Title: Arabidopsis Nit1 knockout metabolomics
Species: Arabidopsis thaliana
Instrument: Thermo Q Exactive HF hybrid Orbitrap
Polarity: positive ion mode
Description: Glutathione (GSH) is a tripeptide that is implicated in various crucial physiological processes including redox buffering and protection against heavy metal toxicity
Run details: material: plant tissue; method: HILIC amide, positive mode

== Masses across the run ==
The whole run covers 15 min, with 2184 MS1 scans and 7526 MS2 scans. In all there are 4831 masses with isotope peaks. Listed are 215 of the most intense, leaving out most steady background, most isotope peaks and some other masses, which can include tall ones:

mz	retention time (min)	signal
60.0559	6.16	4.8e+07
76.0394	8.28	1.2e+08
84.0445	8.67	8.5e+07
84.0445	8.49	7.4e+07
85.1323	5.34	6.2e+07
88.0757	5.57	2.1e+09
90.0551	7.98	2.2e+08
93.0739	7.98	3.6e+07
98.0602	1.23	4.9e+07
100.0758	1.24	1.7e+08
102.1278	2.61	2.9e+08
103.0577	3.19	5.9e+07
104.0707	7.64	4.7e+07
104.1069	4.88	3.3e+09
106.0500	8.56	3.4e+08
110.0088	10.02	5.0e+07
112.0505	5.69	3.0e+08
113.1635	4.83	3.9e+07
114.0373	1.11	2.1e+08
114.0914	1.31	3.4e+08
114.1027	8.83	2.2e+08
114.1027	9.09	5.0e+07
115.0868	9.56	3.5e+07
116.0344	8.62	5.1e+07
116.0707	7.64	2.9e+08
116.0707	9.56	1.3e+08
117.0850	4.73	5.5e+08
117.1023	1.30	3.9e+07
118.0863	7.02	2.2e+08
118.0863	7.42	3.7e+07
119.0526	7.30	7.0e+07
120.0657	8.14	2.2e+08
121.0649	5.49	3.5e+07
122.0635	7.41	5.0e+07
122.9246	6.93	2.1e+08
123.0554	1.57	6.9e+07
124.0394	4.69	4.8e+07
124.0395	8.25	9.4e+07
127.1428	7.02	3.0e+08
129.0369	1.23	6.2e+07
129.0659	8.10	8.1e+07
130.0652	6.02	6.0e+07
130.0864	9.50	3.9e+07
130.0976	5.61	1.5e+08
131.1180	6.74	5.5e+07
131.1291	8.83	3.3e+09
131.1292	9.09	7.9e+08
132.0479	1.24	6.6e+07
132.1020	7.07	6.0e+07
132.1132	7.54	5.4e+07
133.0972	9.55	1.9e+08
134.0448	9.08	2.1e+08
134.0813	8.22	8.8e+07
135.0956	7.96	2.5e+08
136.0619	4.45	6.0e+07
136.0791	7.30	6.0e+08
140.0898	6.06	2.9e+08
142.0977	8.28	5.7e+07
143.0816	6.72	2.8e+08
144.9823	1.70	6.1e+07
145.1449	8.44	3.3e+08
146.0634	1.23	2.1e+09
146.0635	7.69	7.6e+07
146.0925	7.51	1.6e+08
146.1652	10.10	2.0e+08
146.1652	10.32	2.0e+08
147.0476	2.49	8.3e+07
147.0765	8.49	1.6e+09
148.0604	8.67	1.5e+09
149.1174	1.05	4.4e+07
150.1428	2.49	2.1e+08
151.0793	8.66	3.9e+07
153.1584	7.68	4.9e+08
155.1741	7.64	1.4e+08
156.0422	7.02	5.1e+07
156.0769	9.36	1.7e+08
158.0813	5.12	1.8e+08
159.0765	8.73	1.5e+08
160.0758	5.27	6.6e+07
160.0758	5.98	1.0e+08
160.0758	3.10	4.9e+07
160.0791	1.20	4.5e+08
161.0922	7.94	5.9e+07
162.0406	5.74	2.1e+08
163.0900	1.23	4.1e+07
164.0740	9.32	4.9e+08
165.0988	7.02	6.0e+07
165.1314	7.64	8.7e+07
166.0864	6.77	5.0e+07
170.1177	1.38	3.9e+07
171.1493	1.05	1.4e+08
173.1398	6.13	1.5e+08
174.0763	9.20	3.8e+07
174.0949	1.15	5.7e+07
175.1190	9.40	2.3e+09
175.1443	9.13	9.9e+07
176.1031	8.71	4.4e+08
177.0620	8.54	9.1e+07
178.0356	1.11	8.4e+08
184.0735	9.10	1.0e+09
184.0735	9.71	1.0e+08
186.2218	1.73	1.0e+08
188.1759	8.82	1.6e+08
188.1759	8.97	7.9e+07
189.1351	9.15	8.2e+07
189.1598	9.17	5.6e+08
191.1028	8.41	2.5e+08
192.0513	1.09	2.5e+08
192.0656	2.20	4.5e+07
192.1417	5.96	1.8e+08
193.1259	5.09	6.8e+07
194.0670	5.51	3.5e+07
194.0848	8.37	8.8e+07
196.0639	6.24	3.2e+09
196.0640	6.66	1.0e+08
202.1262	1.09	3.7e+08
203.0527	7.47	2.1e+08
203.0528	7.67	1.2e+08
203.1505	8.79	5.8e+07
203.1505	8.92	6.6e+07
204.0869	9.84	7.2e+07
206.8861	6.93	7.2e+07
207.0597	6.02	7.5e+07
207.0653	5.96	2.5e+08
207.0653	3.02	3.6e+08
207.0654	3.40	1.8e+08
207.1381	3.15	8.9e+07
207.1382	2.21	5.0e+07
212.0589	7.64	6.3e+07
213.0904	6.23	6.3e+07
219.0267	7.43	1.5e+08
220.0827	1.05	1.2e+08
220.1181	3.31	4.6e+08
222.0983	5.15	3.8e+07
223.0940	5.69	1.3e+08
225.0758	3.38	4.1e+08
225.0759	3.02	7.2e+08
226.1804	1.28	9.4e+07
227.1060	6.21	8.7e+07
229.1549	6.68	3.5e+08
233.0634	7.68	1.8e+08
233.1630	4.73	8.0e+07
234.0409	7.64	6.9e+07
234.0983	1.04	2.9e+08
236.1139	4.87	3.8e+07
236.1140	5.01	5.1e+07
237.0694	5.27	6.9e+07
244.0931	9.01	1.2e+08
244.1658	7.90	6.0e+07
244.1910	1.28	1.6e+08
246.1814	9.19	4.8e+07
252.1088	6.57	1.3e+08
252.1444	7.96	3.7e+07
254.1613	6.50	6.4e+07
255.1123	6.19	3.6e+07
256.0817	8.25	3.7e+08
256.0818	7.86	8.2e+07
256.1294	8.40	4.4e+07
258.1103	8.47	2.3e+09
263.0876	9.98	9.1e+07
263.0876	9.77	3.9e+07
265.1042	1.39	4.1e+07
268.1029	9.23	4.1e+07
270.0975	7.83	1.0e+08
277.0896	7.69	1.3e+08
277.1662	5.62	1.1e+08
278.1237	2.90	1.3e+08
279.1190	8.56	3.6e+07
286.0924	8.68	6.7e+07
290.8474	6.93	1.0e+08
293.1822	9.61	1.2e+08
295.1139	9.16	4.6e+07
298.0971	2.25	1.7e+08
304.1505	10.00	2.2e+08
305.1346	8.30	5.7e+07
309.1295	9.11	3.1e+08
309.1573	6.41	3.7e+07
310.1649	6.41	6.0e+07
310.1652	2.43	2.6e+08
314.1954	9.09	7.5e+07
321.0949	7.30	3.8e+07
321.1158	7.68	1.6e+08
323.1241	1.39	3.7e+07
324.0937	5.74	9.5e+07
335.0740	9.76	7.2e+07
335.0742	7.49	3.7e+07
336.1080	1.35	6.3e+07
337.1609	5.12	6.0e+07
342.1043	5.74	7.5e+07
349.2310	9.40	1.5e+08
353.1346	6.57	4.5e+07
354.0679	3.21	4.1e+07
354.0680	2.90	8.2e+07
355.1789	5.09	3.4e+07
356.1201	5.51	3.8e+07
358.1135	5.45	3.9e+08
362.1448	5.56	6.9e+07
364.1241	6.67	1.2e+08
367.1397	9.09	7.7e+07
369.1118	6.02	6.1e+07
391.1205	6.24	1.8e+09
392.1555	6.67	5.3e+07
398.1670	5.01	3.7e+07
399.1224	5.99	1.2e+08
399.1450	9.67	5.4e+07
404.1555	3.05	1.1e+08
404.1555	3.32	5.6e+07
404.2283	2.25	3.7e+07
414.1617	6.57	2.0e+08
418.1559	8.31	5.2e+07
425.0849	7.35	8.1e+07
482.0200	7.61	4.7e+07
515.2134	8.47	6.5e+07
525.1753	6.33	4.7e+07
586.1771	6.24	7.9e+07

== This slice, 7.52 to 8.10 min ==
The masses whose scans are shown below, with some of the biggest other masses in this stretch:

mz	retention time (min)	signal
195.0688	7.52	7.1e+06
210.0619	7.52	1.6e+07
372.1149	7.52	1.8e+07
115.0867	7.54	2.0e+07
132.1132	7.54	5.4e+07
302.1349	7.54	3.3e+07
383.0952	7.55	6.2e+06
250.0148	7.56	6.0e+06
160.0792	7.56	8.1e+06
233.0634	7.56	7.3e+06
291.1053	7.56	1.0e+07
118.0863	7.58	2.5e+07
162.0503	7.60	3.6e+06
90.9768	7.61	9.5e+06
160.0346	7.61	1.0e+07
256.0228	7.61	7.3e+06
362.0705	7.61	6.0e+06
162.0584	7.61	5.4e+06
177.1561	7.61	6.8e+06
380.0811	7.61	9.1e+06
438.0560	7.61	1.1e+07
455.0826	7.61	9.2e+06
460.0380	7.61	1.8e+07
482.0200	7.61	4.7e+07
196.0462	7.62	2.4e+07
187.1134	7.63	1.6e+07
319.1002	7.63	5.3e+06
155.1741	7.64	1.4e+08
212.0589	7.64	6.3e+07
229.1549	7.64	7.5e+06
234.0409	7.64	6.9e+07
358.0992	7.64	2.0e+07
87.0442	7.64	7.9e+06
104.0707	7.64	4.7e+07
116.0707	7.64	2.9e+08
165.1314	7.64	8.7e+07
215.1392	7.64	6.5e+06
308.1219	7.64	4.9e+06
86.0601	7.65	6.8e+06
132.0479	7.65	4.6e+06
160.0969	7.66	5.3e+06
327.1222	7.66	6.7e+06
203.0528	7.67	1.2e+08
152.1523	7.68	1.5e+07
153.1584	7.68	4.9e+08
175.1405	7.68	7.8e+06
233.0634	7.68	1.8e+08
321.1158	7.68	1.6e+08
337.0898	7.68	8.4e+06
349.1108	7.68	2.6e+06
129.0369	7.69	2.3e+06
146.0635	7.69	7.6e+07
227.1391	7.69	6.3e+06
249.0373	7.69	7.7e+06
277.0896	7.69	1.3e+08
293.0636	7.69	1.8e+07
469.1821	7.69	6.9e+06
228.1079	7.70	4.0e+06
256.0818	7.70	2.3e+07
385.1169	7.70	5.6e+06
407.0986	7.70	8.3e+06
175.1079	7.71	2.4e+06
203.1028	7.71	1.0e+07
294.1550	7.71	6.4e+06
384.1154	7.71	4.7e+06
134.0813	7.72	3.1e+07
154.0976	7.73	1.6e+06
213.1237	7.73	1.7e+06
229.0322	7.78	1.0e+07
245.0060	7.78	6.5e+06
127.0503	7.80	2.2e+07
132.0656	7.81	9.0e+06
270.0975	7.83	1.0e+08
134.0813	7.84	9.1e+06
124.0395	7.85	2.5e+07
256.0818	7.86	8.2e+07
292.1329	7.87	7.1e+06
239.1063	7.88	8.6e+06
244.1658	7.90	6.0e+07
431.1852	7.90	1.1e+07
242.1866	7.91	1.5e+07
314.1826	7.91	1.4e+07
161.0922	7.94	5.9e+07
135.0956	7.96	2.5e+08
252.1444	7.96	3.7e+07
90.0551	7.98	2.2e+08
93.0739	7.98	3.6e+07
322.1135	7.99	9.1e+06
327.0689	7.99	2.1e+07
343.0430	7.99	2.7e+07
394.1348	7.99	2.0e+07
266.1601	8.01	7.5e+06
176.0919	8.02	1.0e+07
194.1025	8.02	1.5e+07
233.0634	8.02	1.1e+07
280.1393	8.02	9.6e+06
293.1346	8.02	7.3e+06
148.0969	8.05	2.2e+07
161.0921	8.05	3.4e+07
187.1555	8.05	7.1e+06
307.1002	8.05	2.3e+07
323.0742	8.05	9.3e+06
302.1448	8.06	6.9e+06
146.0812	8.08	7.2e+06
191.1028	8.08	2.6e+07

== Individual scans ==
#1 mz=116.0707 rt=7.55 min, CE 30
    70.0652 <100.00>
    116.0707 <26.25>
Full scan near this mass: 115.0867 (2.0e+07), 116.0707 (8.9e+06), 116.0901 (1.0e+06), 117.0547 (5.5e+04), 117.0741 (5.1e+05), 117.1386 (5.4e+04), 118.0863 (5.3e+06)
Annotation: Composition C5H10NO2+; not identified further. Class: Carboxylic acids and derivatives. May be an in-source fragment.

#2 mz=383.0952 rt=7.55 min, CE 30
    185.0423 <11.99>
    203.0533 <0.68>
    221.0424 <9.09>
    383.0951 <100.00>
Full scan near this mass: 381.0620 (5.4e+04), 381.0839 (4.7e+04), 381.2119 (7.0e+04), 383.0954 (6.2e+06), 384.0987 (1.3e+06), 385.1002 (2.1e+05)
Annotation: Fragment formulas: 221.0424 C9H10NaO5+, 203.0533 C6H12NaO6+, 185.0423 C6H10NaO5+. Ion C15H20NaO10+, likely [M+Na]+ of C15H20O10; structure open.

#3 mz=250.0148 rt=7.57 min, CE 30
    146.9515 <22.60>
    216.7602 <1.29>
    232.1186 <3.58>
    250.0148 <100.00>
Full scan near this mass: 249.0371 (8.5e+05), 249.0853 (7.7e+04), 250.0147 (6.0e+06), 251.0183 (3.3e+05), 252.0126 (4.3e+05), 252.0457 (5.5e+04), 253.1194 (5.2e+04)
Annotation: Tentative formulas, best first: C4H13NO7PS+ 0.30.

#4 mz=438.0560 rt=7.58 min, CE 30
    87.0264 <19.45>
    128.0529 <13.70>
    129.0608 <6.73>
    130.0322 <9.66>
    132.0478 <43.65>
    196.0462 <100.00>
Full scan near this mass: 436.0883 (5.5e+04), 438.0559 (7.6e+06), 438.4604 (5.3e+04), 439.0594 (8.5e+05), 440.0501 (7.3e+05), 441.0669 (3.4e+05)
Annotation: Fragments: 132.0478 C5H10NOS+, 130.0322 C5H8NOS+, 128.0529 C6H10NS+, 87.0264 C4H7S+. Putatively Glucoraphanin (C12H23NO10S3, [M+H]+): C(CCS(C)=O)CC(=NOS(=O)(=O)O)SC1OC(CO)C(O)C(O)C1O

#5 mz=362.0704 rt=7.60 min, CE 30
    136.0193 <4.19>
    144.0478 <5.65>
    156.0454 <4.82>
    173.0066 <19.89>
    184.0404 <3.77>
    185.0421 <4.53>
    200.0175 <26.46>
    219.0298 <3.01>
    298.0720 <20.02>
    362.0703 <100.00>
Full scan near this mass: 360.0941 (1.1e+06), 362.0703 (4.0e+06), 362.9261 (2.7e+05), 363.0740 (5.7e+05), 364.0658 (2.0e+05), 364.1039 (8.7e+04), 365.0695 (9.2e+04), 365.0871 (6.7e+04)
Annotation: Peaks explained: 298.0720 C11H17NNaO5S+, 144.0478 C6H10NOS+, 136.0193 C5H7NNaS+. Ion C12H21NNaO6S2+, likely [M+Na]+ of C12H21NO6S2; structure open. Class: Organooxygen compounds.
Structure candidates for C12H21NO6S2 [M+Na]+, most likely first: C[S+]([O-])C=CCCC(=N)SC1OC(CO)C(O)C(O)C1O (in silico) (16%); CSC=CCCC(=NO)SC1OC(CO)C(O)C(O)C1O (7%); none of these (77%)

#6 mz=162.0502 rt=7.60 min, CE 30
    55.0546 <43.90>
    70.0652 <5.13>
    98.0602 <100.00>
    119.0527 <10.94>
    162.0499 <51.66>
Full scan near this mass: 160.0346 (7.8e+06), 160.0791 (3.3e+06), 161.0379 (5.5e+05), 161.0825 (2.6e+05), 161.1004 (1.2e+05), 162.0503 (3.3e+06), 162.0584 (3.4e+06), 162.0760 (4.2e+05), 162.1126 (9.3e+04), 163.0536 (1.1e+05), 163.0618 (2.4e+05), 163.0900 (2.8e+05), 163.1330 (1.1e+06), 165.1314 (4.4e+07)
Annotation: No annotation. The spectrum may be mixed.

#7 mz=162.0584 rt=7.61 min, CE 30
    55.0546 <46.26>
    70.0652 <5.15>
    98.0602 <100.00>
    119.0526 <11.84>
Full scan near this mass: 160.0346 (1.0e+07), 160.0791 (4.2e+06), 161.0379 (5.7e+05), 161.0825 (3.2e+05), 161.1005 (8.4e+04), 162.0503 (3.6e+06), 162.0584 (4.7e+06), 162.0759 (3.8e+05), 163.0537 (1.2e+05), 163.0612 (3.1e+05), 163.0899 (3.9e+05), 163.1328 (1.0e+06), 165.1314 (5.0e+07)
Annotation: Peaks explained: 119.0526 C5H11OS+, 98.0602 C5H8NO+, 70.0652 C4H8N+, 55.0546 C4H7+. Composition C6H12NO2S+; not identified further.

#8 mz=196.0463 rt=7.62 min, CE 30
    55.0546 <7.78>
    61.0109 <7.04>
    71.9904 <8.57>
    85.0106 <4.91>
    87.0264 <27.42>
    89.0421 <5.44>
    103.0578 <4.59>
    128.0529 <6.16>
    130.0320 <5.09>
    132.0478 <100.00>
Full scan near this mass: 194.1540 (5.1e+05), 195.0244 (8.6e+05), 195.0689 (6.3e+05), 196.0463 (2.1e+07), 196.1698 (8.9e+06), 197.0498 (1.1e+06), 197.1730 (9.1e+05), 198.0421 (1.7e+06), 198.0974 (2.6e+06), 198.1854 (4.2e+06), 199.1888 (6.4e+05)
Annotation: Composition C6H14NO2S2+; not identified further.

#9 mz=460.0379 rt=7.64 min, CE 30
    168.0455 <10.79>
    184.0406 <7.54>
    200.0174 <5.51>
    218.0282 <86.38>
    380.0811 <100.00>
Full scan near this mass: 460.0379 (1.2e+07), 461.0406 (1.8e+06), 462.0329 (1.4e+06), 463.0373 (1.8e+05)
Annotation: Comes out with scan 4, and together they fit one molecule, C12H23NO10S3, as [M+H]+ there and [M+Na]+ here. Mass differences fit SO3 to 380.0811. Assigned ions: 380.0811 C12H23NNaO7S2+, 184.0406 C6H11NNaO2S+. Likely Glucoraphanin, C[S+]([O-])CCCCC(=NOS(=O)(=O)O)SC1OC(CO)C(O)C(O)C1O (C12H23NO10S3, [M+Na]+). Class: Organooxygen compounds.
Structure candidates for C12H23NO10S3 [M+Na]+, most likely first: Glucoraphanin, C[S+]([O-])CCCCC(=NOS(=O)(=O)O)SC1OC(CO)C(O)C(O)C1O (82%); none of these (18%)

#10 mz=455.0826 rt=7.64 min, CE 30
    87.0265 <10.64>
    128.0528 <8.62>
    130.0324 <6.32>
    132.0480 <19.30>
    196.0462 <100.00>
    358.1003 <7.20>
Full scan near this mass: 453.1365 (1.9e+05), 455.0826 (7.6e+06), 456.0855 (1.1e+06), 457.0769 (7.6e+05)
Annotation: Comes out with scan 4, and the two masses fit one molecule, C12H23NO10S3, as [M+H]+ there and [M+NH4]+ here. Fragments: 132.0480 C5H10NOS+, 130.0324 C5H8NOS+, 128.0528 C6H10NS+, 87.0265 C4H7S+. Level 2: Glucoraphanin | C12H23NO10S3 | [M+NH4]+ | CS(=O)CCCCC(=NOS(=O)(=O)O)SC1OC(CO)C(O)C(O)C1O

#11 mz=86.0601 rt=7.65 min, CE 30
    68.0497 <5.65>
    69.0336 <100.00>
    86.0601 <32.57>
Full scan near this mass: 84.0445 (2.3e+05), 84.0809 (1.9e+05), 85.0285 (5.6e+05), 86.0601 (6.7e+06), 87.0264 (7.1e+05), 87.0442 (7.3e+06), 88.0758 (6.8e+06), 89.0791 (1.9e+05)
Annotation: Assigned ions: 69.0336 C4H5O+, 68.0497 C4H6N+. Composition C4H8NO+; not identified further.

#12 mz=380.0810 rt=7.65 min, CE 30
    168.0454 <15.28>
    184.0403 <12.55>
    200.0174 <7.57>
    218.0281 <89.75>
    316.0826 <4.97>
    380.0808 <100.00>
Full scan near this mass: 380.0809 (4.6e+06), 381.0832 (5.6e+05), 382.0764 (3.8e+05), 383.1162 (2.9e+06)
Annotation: Ion C12H23NNaO7S2+, likely [M+Na]+ of C12H23NO7S2; structure open. Class: Organooxygen compounds.
Structure candidates for C12H23NO7S2 [M+Na]+, most likely first: CS(=O)CCCCC(=NO)SC1OC(CO)C(O)C(O)C1O (47%); none of these (53%)

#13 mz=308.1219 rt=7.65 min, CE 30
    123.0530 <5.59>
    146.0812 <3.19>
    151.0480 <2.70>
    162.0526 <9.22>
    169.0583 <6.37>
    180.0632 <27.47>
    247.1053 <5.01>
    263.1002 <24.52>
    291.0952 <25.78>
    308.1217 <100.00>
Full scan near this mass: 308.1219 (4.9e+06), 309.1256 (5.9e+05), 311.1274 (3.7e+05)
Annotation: Assigned product ions: 291.0952 C12H16N2NaO5+, 180.0632 C7H11NNaO3+. Ion C12H19N3NaO5+, likely [M+Na]+ of C12H19N3O5; structure open.
Structure candidates for C12H19N3O5 [M+Na]+, most likely first: CC(=O)N1CCCC1C(=O)NC(CCC(N)=O)C(=O)O (in silico) (20%); none of these (80%)

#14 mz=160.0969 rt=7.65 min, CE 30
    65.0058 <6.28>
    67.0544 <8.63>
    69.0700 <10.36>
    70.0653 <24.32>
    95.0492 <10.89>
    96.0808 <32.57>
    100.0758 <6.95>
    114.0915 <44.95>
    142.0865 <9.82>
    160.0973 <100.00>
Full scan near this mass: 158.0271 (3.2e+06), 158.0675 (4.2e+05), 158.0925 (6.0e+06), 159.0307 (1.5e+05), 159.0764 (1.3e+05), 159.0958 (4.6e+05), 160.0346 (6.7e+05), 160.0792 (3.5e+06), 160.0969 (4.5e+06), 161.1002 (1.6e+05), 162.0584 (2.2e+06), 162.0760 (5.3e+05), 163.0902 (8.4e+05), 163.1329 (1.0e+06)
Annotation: Fragment formulas: 142.0865 C7H12NO2+, 114.0915 C6H12NO+, 96.0808 C6H10N+, 95.0492 C6H7O+, 70.0653 C4H8N+, 69.0700 C5H9+. Ion C7H14NO3+, likely [M+H]+ of C7H13NO3; structure open. Class: Carboxylic acids and derivatives.

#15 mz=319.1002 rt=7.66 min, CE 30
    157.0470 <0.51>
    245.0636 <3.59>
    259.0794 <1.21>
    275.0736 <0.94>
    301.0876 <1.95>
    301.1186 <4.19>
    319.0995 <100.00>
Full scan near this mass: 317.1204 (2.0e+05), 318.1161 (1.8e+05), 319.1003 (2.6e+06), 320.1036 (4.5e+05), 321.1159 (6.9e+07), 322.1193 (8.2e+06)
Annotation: Mass differences fit C2H4O2 to 259.0794, C6H10O5 to 157.0470. Ion C11H20NaO9+, likely [M+Na]+ of C11H20O9; structure open.

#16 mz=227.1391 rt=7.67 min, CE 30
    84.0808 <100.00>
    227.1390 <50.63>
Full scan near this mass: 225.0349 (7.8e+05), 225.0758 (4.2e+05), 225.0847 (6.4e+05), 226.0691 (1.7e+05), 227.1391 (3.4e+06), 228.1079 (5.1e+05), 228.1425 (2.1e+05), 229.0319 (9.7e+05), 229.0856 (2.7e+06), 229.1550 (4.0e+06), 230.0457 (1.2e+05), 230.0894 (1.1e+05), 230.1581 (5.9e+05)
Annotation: Ion C11H19N2O3+, likely [M+H]+ of C11H18N2O3; structure open. Class: Carboxylic acids and derivatives.
Structure candidates for C11H18N2O3 [M+H]+, most likely first: 1-(piperidine-2-carbonyl)pyrrolidine-2-carboxylic acid, O=C(O)C1CCCN1C(=O)C1CCCCN1 (39%); none of these (61%)

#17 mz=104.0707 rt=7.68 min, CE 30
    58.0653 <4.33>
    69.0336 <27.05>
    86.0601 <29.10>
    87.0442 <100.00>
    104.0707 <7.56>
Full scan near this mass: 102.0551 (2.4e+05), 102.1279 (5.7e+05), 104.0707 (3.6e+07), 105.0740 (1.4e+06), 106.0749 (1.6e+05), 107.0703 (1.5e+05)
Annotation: Assigned ions: 87.0442 C4H7O2+, 86.0601 C4H8NO+, 69.0336 C4H5O+, 58.0653 C3H8N+. Composition C4H10NO2+; not identified further. May be an in-source fragment.

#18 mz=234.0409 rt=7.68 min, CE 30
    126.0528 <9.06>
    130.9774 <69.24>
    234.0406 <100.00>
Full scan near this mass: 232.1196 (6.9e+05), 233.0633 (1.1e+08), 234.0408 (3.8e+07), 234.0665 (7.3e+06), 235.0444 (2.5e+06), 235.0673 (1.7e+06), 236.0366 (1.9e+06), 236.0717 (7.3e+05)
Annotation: Peaks explained: 130.9774 C2H4NaO3S+, 126.0528 C4H9NNaO2+. Tentative composition C6H13NNaO5S+.
Structure candidates for C6H13NO5S [M+Na]+, most likely first: C[N+](C)(CCS(=O)(=O)O)CC(=O)[O-] (in silico) (15%); none of these (85%)

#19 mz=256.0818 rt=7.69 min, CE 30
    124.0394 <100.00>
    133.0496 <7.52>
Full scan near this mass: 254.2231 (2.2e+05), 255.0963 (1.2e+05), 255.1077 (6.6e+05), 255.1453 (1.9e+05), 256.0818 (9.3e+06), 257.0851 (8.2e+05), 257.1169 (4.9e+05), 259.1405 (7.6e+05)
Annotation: Mass differences fit C5H8O4 to 124.0394. Assigned ions: 133.0496 C5H9O4+, 124.0394 C6H6NO2+. Likely ribosylnicotinic acid, O=C([O-])c1ccc[n+](C2OC(CO)C(O)C2O)c1 (C11H14NO6, [M]+).
Structure candidates for C11H13NO6 [M]+, most likely first: ribosylnicotinic acid, O=C([O-])c1ccc[n+](C2OC(CO)C(O)C2O)c1 (83%); none of these (17%)

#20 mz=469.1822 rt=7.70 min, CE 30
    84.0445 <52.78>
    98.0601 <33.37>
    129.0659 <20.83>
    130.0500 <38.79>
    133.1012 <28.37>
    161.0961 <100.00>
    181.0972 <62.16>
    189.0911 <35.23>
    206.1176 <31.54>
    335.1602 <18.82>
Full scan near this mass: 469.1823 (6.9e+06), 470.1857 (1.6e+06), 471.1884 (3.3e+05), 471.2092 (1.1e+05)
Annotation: Assigned product ions: 189.0911 C12H13O2+, 181.0972 C9H13N2O2+, 161.0961 C11H13O+, 130.0500 C5H8NO3+, 98.0601 C5H8NO+, 84.0445 C4H6NO+. Ion C21H29N2O10+, likely [M+H]+ of C21H28N2O10; structure open.

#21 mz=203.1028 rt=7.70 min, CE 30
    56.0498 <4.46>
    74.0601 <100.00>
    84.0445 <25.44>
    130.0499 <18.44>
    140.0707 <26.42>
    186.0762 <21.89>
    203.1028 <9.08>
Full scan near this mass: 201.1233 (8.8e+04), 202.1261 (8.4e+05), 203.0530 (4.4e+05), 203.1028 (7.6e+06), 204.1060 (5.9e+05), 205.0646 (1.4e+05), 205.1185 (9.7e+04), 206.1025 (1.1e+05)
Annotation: Assigned product ions: 140.0707 C7H10NO2+, 74.0601 C3H8NO+. Level 3: related to the [M+H]+ ion of Glutamylglycine, NC(CCC(=O)NCC(=O)O)C(=O)O, with +CH2 -O (-1.9793 Da). That gives C8H14N2O4 ([M+H]+). The link is tentative.

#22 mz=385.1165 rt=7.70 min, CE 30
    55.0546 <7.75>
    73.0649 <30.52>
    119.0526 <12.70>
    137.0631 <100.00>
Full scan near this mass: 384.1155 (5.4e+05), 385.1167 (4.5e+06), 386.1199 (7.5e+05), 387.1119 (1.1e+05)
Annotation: Composition C14H25O10S+; not identified further. This ion alone may not settle the call.

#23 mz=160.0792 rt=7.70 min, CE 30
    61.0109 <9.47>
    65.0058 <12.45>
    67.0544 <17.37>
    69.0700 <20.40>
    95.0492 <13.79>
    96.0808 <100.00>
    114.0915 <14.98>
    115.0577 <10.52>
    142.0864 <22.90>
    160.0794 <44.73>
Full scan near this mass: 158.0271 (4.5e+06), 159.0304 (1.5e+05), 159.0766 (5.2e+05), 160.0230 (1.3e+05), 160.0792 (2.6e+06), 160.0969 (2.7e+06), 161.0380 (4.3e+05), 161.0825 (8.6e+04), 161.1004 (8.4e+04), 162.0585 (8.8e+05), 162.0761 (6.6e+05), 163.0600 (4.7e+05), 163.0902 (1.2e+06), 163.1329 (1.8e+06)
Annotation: Peaks explained: 96.0808 C6H10N+, 69.0700 C5H9+, 67.0544 C5H7+. Ion C7H14NOS+, likely [M+H]+ of C7H13NOS; structure open. The spectrum may be mixed.
Structure candidates for C7H13NOS [M+H]+, most likely first: 6-methylsulfinylhexanenitrile, C[S+]([O-])CCCCCC#N (41%); 6-(methylthio)hexanenitrile oxide, CSCCCCCC#[N+][O-] (9%); none of these (50%)

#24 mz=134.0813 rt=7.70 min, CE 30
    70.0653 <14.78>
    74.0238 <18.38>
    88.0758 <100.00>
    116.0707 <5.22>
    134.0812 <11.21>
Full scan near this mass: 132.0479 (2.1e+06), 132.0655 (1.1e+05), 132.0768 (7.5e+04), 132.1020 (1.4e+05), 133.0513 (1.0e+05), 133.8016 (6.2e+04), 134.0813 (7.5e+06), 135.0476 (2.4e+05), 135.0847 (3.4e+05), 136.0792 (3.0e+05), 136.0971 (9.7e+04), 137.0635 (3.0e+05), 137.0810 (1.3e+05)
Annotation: Fragments: 88.0758 C4H10NO+, 74.0238 C2H4NO2+, 70.0653 C4H8N+. Ion C5H12NO3+, likely [M+H]+ of C5H11NO3; structure open. Class: Carboxylic acids and derivatives.
Structure candidates for C5H11NO3 [M+H]+, most likely first: 2-amino-4-hydroxypentanoic acid, CC(O)CC(N)C(=O)O (14%); CCC(O)C(N)C(=O)O (4%); 2-Amino-4-hydroxy-3-methylbutanoic acid, CC(CO)C(N)C(=O)O (4%); NC(CCCO)C(=O)O (4%); none of these (74%)

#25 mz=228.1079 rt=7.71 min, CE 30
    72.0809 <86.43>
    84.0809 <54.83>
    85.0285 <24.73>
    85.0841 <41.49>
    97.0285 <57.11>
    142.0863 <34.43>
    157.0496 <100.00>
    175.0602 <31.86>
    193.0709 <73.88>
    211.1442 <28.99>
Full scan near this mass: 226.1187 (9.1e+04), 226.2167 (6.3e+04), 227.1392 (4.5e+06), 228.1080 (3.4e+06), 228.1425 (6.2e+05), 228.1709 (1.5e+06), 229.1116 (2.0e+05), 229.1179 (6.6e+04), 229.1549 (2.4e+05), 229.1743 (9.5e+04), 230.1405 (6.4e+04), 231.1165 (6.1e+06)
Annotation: Fragments: 193.0709 C7H13O6+, 157.0496 C7H9O4+. Composition C7H18NO7+; not identified further.

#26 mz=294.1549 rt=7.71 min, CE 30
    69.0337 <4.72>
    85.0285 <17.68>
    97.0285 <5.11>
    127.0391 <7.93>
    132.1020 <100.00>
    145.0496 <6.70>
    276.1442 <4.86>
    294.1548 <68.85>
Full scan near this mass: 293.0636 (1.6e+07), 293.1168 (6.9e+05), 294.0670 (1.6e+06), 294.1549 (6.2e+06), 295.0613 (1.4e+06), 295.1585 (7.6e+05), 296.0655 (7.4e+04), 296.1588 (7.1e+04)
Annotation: Fragments: 276.1442 C12H22NO6+, 145.0496 C6H9O4+, 132.1020 C6H14NO2+, 127.0391 C6H7O3+, 97.0285 C5H5O2+, 85.0285 C4H5O2+. Ion C12H24NO7+, likely [M+H]+ of C12H23NO7; structure open.

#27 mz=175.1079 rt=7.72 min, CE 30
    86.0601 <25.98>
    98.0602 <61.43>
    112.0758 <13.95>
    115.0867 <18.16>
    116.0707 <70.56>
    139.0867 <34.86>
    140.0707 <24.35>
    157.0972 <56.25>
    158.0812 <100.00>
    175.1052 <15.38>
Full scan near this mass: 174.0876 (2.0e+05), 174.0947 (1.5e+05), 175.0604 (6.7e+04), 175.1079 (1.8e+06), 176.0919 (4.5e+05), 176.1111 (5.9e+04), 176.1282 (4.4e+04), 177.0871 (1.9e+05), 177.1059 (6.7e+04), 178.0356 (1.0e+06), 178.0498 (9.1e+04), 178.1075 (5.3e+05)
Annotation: Fragment formulas: 158.0812 C7H12NO3+, 116.0707 C5H10NO2+. Ion C7H15N2O3+, likely [M+H]+ of C7H14N2O3; structure open. Class: Carboxylic acids and derivatives.

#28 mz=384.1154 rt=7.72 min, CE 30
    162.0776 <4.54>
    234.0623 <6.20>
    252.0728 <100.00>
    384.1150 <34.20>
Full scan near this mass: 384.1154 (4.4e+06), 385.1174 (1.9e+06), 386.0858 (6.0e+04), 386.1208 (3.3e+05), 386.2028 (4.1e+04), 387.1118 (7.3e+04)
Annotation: The precursor loses C5H8O4 (an anhydropentose) to 252.0728. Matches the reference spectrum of S-N6-succinyladenosine. Formula C14H17N5O8, ion [M+H]+, structure O=C(O)CC(Nc1ncnc2c1ncn2C1OC(CO)C(O)C1O)C(=O)O. Compound class: Nucleosides, nucleotides, and analogues > Purine nucleosides.

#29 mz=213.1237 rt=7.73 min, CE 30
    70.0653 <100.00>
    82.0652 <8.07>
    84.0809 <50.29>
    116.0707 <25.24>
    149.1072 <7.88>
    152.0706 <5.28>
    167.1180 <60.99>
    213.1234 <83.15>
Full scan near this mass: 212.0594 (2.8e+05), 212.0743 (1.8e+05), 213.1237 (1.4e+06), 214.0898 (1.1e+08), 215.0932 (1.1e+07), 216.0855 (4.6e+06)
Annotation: Fragments: 167.1180 C9H15N2O+, 84.0809 C5H10N+, 70.0653 C4H8N+. Ion C10H17N2O3+, likely [M+H]+ of C10H16N2O3; structure open.
Structure candidates for C10H16N2O3 [M+H]+, most likely first: Pro-Pro, O=C(O)C1CCCN1C(=O)C1CCCN1 (34%); none of these (66%)

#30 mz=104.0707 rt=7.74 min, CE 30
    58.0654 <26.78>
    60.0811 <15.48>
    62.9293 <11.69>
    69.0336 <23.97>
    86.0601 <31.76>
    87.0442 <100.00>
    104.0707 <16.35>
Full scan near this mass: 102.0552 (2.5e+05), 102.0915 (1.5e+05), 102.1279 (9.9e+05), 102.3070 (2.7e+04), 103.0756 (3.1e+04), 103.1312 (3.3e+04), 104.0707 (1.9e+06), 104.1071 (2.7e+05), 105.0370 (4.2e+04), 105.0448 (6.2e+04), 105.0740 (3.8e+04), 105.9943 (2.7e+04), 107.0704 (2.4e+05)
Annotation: Mass differences fit NH3 to 87.0442, H2O to 86.0601, H2O + NH3 to 69.0336, CH2O2 to 58.0654. Composition C4H10NO2+; not identified further. This scan alone may not settle the call.

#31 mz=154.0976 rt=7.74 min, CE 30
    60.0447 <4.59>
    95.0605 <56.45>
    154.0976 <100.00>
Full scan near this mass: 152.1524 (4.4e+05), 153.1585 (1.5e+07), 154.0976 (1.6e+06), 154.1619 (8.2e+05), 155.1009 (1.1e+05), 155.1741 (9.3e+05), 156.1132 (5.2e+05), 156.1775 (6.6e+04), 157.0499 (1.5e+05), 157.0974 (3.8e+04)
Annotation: Peaks explained: 95.0605 C5H7N2+, 60.0447 C2H6NO+. Ion C7H12N3O+, likely [M+H]+ of C7H11N3O; structure open.
Structure candidates for C7H11N3O [M+H]+, most likely first: 4,5,6,7-tetrahydro-3H-imidazo[4,5-c]pyridin-6-ylmethanol, OCC1Cc2nc[nH]c2CN1 (38%); OCN1CCc2nc[nH]c2C1 (in silico) (7%); none of these (55%)

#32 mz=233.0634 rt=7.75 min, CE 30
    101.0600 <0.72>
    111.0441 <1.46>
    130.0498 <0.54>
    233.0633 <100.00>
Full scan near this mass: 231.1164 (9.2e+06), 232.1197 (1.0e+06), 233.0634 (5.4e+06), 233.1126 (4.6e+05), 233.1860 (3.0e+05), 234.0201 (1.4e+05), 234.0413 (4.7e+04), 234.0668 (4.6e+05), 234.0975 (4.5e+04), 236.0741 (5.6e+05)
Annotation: Appears at about the same time as scan 25, and together they fit one molecule, C7H14O7, as [M+NH4]+ there and [M+Na]+ here. That would make the ion C7H14NaO7+.

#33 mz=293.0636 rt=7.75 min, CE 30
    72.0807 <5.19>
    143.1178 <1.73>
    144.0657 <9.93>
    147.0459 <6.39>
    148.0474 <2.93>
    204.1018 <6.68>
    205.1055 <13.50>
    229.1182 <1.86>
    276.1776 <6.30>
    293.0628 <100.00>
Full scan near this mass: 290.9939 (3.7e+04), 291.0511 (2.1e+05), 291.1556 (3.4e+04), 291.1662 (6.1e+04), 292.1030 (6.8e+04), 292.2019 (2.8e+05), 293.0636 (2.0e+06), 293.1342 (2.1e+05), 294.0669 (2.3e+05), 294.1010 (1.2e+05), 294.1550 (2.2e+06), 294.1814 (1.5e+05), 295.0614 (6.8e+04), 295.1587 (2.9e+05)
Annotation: Tentative composition C9H18KO8+. This ion alone may not settle the call.

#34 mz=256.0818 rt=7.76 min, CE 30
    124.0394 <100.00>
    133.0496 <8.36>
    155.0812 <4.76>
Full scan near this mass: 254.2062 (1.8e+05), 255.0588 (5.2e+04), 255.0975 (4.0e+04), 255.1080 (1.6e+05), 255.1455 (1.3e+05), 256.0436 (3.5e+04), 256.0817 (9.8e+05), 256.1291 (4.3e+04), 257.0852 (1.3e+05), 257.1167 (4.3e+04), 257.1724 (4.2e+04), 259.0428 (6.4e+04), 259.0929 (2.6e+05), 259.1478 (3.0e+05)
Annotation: Mass differences fit C5H8O4 to 124.0394. Fragment formulas: 133.0496 C5H9O4+, 124.0394 C6H6NO2+. Likely ribosylnicotinic acid, O=C([O-])c1ccc[n+](C2OC(CO)C(O)C2O)c1 (C11H14NO6, [M]+). Class: Organooxygen compounds.
Structure candidates for C11H13NO6 [M]+, most likely first: ribosylnicotinic acid, O=C([O-])c1ccc[n+](C2OC(CO)C(O)C2O)c1 (83%); none of these (17%)

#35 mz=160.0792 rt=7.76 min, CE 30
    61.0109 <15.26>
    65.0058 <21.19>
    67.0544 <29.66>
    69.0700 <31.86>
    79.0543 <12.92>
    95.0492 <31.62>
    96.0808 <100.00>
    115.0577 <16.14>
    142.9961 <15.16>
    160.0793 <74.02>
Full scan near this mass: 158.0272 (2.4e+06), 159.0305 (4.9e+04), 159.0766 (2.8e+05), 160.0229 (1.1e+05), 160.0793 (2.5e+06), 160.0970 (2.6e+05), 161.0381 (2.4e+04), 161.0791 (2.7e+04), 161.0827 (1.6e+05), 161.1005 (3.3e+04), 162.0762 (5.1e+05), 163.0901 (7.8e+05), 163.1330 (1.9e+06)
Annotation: Mass differences fit CH3NO to 115.0577. Peaks explained: 115.0577 C6H11S+, 96.0808 C6H10N+, 95.0492 C6H7O+, 69.0700 C5H9+, 67.0544 C5H7+, 65.0058 CH5OS+. [M+H]+ of C7H13NOS; best candidate, uncertain: 6-methylsulfinylhexanenitrile, C[S+]([O-])CCCCCC#N.
Structure candidates for C7H13NOS [M+H]+, most likely first: 6-methylsulfinylhexanenitrile, C[S+]([O-])CCCCCC#N (50%); 6-(methylthio)hexanenitrile oxide, CSCCCCCC#[N+][O-] (7%); none of these (43%)

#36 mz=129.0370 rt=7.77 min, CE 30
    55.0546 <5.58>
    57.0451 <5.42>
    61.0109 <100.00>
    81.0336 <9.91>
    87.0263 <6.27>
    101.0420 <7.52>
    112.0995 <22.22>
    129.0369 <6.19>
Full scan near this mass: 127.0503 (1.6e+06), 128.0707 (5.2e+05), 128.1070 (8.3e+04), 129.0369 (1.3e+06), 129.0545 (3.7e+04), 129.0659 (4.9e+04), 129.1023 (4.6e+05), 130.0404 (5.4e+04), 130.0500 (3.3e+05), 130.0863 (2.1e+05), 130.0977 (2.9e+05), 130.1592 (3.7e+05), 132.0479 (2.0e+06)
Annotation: Fragment formulas: 81.0336 C5H5O+, 61.0109 C2H5S+. Composition C6H9OS+; not identified further.
Structure candidates, most likely first: Furfuryl methyl sulfide, CSCc1ccco1 as [M+H]+ (35%); 5-methylsulfanylpent-1-yn-3-one, C#CC(=O)CCSC as [M+H]+ (12%); 5-methylsulfanylpent-2-enoic acid, CSCCC=CC(=O)O as [M+H-H2O]+ (4%); none of these (49%)

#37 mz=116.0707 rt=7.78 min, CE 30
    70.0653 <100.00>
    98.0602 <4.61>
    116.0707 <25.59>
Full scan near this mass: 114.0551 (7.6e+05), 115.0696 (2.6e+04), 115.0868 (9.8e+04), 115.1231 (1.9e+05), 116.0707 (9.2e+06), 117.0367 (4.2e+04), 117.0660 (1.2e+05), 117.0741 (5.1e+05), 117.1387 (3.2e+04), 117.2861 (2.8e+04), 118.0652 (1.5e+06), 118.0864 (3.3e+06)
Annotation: Mass differences fit CH2O2 to 70.0653. Ion C5H10NO2+, likely [M+H]+ of C5H9NO2; structure open.
Structure candidates for C5H9NO2 [M+H]+, most likely first: Proline, O=C(O)C1CCCN1 (30%); 2-amino-3-methylbut-3-enoic acid, C=C(C)C(N)C(=O)O (3%); 2-(2-methylaziridin-1-yl)acetic acid, CC1CN1CC(=O)O (3%); none of these (64%)

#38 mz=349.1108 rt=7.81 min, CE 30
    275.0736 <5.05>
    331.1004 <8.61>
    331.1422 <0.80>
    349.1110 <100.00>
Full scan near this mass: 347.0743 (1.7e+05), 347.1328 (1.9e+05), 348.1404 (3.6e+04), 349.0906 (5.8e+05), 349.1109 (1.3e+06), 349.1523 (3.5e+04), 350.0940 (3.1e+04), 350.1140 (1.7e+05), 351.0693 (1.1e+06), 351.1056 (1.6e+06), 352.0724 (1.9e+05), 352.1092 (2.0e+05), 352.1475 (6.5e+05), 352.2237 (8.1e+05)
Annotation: Fragments: 331.1004 C12H20NaO9+, 275.0736 C9H16NaO8+. Composition C12H22NaO10+; not identified further.
Structure candidates for C12H22O10 [M+Na]+, most likely first: alpha-Fucp-(1->2)-Galp, CC1OC(O)C(OC2OC(CO)C(O)C(O)C2O)C(O)C1O (12%); OCC1OC(C2OC(CO)C(O)C(O)C2O)C(O)C(O)C1O (3%); none of these (85%)

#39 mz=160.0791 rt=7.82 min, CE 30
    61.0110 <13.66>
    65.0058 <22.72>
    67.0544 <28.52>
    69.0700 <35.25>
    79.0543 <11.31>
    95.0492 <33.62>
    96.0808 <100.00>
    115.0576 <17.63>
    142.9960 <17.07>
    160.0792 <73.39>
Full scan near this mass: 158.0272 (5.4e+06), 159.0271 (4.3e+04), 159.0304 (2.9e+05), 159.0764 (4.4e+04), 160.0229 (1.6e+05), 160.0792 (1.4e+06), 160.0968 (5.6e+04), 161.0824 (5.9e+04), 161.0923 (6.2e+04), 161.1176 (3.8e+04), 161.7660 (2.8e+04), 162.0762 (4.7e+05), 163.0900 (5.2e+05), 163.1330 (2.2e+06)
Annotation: Mass differences fit CH3NO to 115.0576. Assigned ions: 96.0808 C6H10N+, 95.0492 C6H7O+, 69.0700 C5H9+, 67.0544 C5H7+. [M+H]+ of C7H13NOS; best candidate, uncertain: 6-methylsulfinylhexanenitrile, C[S+]([O-])CCCCCC#N.
Structure candidates for C7H13NOS [M+H]+, most likely first: 6-methylsulfinylhexanenitrile, C[S+]([O-])CCCCCC#N (51%); 6-(methylthio)hexanenitrile oxide, CSCCCCCC#[N+][O-] (7%); none of these (42%)

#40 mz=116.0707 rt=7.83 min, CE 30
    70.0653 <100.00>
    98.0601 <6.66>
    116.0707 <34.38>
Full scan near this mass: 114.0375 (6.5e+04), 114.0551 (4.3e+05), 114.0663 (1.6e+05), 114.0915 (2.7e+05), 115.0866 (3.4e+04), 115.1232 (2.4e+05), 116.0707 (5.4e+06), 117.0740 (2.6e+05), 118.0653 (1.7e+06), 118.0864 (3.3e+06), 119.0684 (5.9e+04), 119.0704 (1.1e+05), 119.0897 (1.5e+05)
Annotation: Mass differences fit CH2O2 to 70.0653. Fragments: 98.0601 C5H8NO+, 70.0653 C4H8N+. Ion C5H10NO2+, likely [M+H]+ of C5H9NO2; structure open. Class: Carboxylic acids and derivatives.
Structure candidates for C5H9NO2 [M+H]+, most likely first: Proline, O=C(O)C1CCCN1 (30%); none of these (70%)

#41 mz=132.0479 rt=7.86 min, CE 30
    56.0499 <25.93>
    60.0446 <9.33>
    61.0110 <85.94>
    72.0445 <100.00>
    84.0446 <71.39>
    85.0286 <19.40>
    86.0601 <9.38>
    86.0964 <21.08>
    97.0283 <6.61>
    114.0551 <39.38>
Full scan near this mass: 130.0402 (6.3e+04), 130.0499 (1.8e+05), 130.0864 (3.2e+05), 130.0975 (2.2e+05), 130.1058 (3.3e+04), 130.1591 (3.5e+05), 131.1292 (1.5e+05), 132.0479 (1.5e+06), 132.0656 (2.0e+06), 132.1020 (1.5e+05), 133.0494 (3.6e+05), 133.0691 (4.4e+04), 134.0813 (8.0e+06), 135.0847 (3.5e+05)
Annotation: Mass differences fit CH4S to 84.0446. By mass alone: 86.0601 C4H8NO+, 84.0446 C4H6NO+, 72.0445 C3H6NO+, 60.0446 C2H6NO+, 56.0499 C3H6N+. The spectrum may be mixed.

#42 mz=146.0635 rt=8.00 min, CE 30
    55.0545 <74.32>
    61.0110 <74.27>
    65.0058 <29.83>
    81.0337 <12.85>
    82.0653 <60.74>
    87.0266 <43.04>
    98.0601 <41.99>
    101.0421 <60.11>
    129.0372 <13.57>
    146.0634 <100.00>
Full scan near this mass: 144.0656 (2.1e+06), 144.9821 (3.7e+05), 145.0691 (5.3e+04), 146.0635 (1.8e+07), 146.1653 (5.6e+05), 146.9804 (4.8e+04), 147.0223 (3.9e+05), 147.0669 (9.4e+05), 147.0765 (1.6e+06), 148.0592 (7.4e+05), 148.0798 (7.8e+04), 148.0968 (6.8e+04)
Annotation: Fragment formulas: 101.0421 C5H9S+, 98.0601 C5H8NO+, 87.0266 C4H7S+, 82.0653 C5H8N+, 61.0110 C2H5S+, 55.0545 C4H7+. Composition C6H12NOS+; not identified further. Class: Sulfoxides.

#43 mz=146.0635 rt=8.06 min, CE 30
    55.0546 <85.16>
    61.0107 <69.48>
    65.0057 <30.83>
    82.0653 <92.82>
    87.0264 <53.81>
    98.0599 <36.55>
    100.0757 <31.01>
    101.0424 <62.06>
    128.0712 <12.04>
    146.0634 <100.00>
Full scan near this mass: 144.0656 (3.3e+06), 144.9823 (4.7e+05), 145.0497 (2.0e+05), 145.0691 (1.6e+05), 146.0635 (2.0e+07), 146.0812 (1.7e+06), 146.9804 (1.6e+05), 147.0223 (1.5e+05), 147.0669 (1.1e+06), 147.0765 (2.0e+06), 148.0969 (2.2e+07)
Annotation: Assigned product ions: 101.0424 C5H9S+, 82.0653 C5H8N+, 61.0107 C2H5S+, 55.0546 C4H7+. Composition C6H12NOS+; not identified further. Class: Sulfoxides.

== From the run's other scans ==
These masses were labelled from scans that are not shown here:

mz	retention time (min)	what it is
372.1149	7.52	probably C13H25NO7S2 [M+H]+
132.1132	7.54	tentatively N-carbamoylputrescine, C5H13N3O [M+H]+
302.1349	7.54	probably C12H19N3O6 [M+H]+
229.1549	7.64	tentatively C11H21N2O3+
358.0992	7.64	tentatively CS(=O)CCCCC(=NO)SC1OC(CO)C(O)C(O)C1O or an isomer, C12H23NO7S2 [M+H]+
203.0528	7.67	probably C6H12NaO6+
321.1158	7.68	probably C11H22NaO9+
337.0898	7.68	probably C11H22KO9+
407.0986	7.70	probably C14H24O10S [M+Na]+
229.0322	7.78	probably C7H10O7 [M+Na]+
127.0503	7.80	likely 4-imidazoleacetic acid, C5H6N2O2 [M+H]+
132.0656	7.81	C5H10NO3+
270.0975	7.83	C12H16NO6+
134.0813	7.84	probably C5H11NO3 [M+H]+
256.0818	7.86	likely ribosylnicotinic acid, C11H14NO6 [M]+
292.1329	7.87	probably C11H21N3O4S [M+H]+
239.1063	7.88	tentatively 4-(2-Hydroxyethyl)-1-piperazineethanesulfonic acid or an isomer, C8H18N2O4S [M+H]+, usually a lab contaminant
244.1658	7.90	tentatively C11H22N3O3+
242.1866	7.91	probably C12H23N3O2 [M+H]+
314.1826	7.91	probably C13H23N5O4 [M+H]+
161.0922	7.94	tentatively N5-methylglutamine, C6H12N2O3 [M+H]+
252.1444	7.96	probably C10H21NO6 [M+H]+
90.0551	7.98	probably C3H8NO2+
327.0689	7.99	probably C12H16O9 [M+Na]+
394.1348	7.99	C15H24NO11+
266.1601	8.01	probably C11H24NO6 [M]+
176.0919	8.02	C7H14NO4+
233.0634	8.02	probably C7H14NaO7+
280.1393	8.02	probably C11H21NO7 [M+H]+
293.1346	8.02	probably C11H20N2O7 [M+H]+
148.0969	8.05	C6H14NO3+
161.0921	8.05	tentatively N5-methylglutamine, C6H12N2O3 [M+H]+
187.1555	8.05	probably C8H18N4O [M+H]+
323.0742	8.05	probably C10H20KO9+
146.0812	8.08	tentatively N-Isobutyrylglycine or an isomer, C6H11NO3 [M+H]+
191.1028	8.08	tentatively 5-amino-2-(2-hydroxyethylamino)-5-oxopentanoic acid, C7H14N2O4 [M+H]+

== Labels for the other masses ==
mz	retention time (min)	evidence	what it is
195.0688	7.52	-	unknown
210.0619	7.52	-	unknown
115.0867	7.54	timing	probably [M+H-NH3]+ of the molecule that gives 132.1132 (tentatively N-carbamoylputrescine)
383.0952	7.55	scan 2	probably C15H20O10 [M+Na]+
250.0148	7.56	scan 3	unknown
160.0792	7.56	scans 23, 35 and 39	tentatively 6-methylsulfinylhexanenitrile, C7H13NOS [M+H]+
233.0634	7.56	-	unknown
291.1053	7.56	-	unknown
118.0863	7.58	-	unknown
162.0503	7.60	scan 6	unknown
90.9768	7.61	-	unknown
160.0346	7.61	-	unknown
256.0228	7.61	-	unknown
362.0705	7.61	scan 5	probably C12H21NO6S2 [M+Na]+
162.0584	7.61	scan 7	C6H12NO2S+
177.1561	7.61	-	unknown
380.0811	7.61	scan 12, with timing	C12H23NNaO7S2+, probably an in-source fragment of the molecule that gives 460.0380 (likely Glucoraphanin)
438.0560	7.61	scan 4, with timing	probably [M+H]+ of the molecule that gives 460.0380 (likely Glucoraphanin)
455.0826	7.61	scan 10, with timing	probably [M+NH4]+ of the molecule that gives 460.0380 (likely Glucoraphanin)
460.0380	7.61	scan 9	likely Glucoraphanin, C12H23NO10S3 [M+Na]+
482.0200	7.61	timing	probably [M+2Na-H]+ of the molecule that gives 460.0380 (likely Glucoraphanin)
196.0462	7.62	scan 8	C6H14NO2S2+
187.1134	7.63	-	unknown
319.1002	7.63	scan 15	probably C11H20O9 [M+Na]+
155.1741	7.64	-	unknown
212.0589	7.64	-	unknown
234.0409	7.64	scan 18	tentatively C6H13NNaO5S+
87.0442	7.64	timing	probably [M+H-NH3]+ of the molecule that gives 104.0707 (C4H9NO2)
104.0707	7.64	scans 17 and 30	C4H10NO2+, which with 86.0601 and 87.0442 fits [M+H]+ of C4H9NO2
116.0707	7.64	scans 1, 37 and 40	probably C5H9NO2 [M+H]+
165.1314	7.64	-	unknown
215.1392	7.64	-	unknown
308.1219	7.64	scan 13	probably C12H19N3O5 [M+Na]+
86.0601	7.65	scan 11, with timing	probably [M+H-H2O]+ of the molecule that gives 104.0707 (C4H9NO2)
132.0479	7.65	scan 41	unknown
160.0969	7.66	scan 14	probably C7H13NO3 [M+H]+
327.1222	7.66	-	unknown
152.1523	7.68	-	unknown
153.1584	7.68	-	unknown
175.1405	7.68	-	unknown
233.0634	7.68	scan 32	probably C7H14O7 [M+Na]+
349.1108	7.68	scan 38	C12H22NaO10+
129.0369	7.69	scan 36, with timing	C6H9OS+, probably an in-source fragment of the molecule that gives 146.0635 (C6H12NOS+)
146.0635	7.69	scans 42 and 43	C6H12NOS+
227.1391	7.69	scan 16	probably C11H18N2O3 [M+H]+
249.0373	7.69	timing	probably [M+K]+ of the molecule that gives 233.0634 (C7H14O7)
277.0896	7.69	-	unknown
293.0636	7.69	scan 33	tentatively C9H18KO8+
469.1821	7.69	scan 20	probably C21H28N2O10 [M+H]+
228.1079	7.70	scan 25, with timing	probably [M+NH4]+ of the molecule that gives 233.0634 (C7H14O7)
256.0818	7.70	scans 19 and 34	likely ribosylnicotinic acid, C11H14NO6 [M]+
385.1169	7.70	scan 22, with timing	probably [M+H]+ of the molecule that gives 407.0986 (C14H24O10S)
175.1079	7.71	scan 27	probably C7H14N2O3 [M+H]+
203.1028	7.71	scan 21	probably C8H14N2O4 [M+H]+
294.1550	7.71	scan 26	probably C12H23NO7 [M+H]+
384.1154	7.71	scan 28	putatively S-N6-succinyladenosine, C14H17N5O8 [M+H]+
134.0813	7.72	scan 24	probably C5H11NO3 [M+H]+
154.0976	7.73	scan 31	probably C7H11N3O [M+H]+
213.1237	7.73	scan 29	probably C10H16N2O3 [M+H]+
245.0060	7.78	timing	probably [M+K]+ of the molecule that gives 229.0322 (C7H10O7)
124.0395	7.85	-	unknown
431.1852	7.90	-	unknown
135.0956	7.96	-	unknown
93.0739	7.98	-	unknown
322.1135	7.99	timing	probably [M+NH4]+ of the molecule that gives 327.0689 (C12H16O9)
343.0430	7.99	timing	probably [M+K]+ of the molecule that gives 327.0689 (C12H16O9)
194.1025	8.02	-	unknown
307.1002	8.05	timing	probably [M+Na]+ of the molecule that gives 323.0742 (C10H20O9)
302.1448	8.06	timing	probably [M+NH4]+ of the molecule that gives 323.0742 (C10H20O9)

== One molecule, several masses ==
- At 7.54 min, 2 masses probably come from one molecule, tentatively N-carbamoylputrescine (C5H13N3O): 132.1132 [M+H]+ and 115.0867 [M+H-NH3]+.
- At 7.61 min, 5 masses probably come from one molecule, likely Glucoraphanin (C12H23NO10S3): 460.0380 [M+Na]+, 438.0560 [M+H]+, 455.0826 [M+NH4]+, 482.0200 [M+2Na-H]+ and 380.0811 fragment.
- At 7.64 min, 3 masses probably come from one molecule, C4H9NO2: 104.0707 [M+H]+, 86.0601 [M+H-H2O]+ and 87.0442 [M+H-NH3]+.
- At 7.68 min, 3 masses probably come from one molecule, C7H14O7: 233.0634 [M+Na]+, 228.1079 [M+NH4]+ and 249.0373 [M+K]+.
- At 7.70 min, 2 masses probably come from one molecule, C14H24O10S: 407.0986 [M+Na]+ and 385.1169 [M+H]+.
- At 7.78 min, 2 masses probably come from one molecule, C7H10O7: 229.0322 [M+Na]+ and 245.0060 [M+K]+.
- At 7.99 min, 3 masses probably come from one molecule, C12H16O9: 327.0689 [M+Na]+, 322.1135 [M+NH4]+ and 343.0430 [M+K]+.
- At 8.05 min, 3 masses probably come from one molecule, C10H20O9: 323.0742 [M+K]+, 307.1002 [M+Na]+ and 302.1448 [M+NH4]+.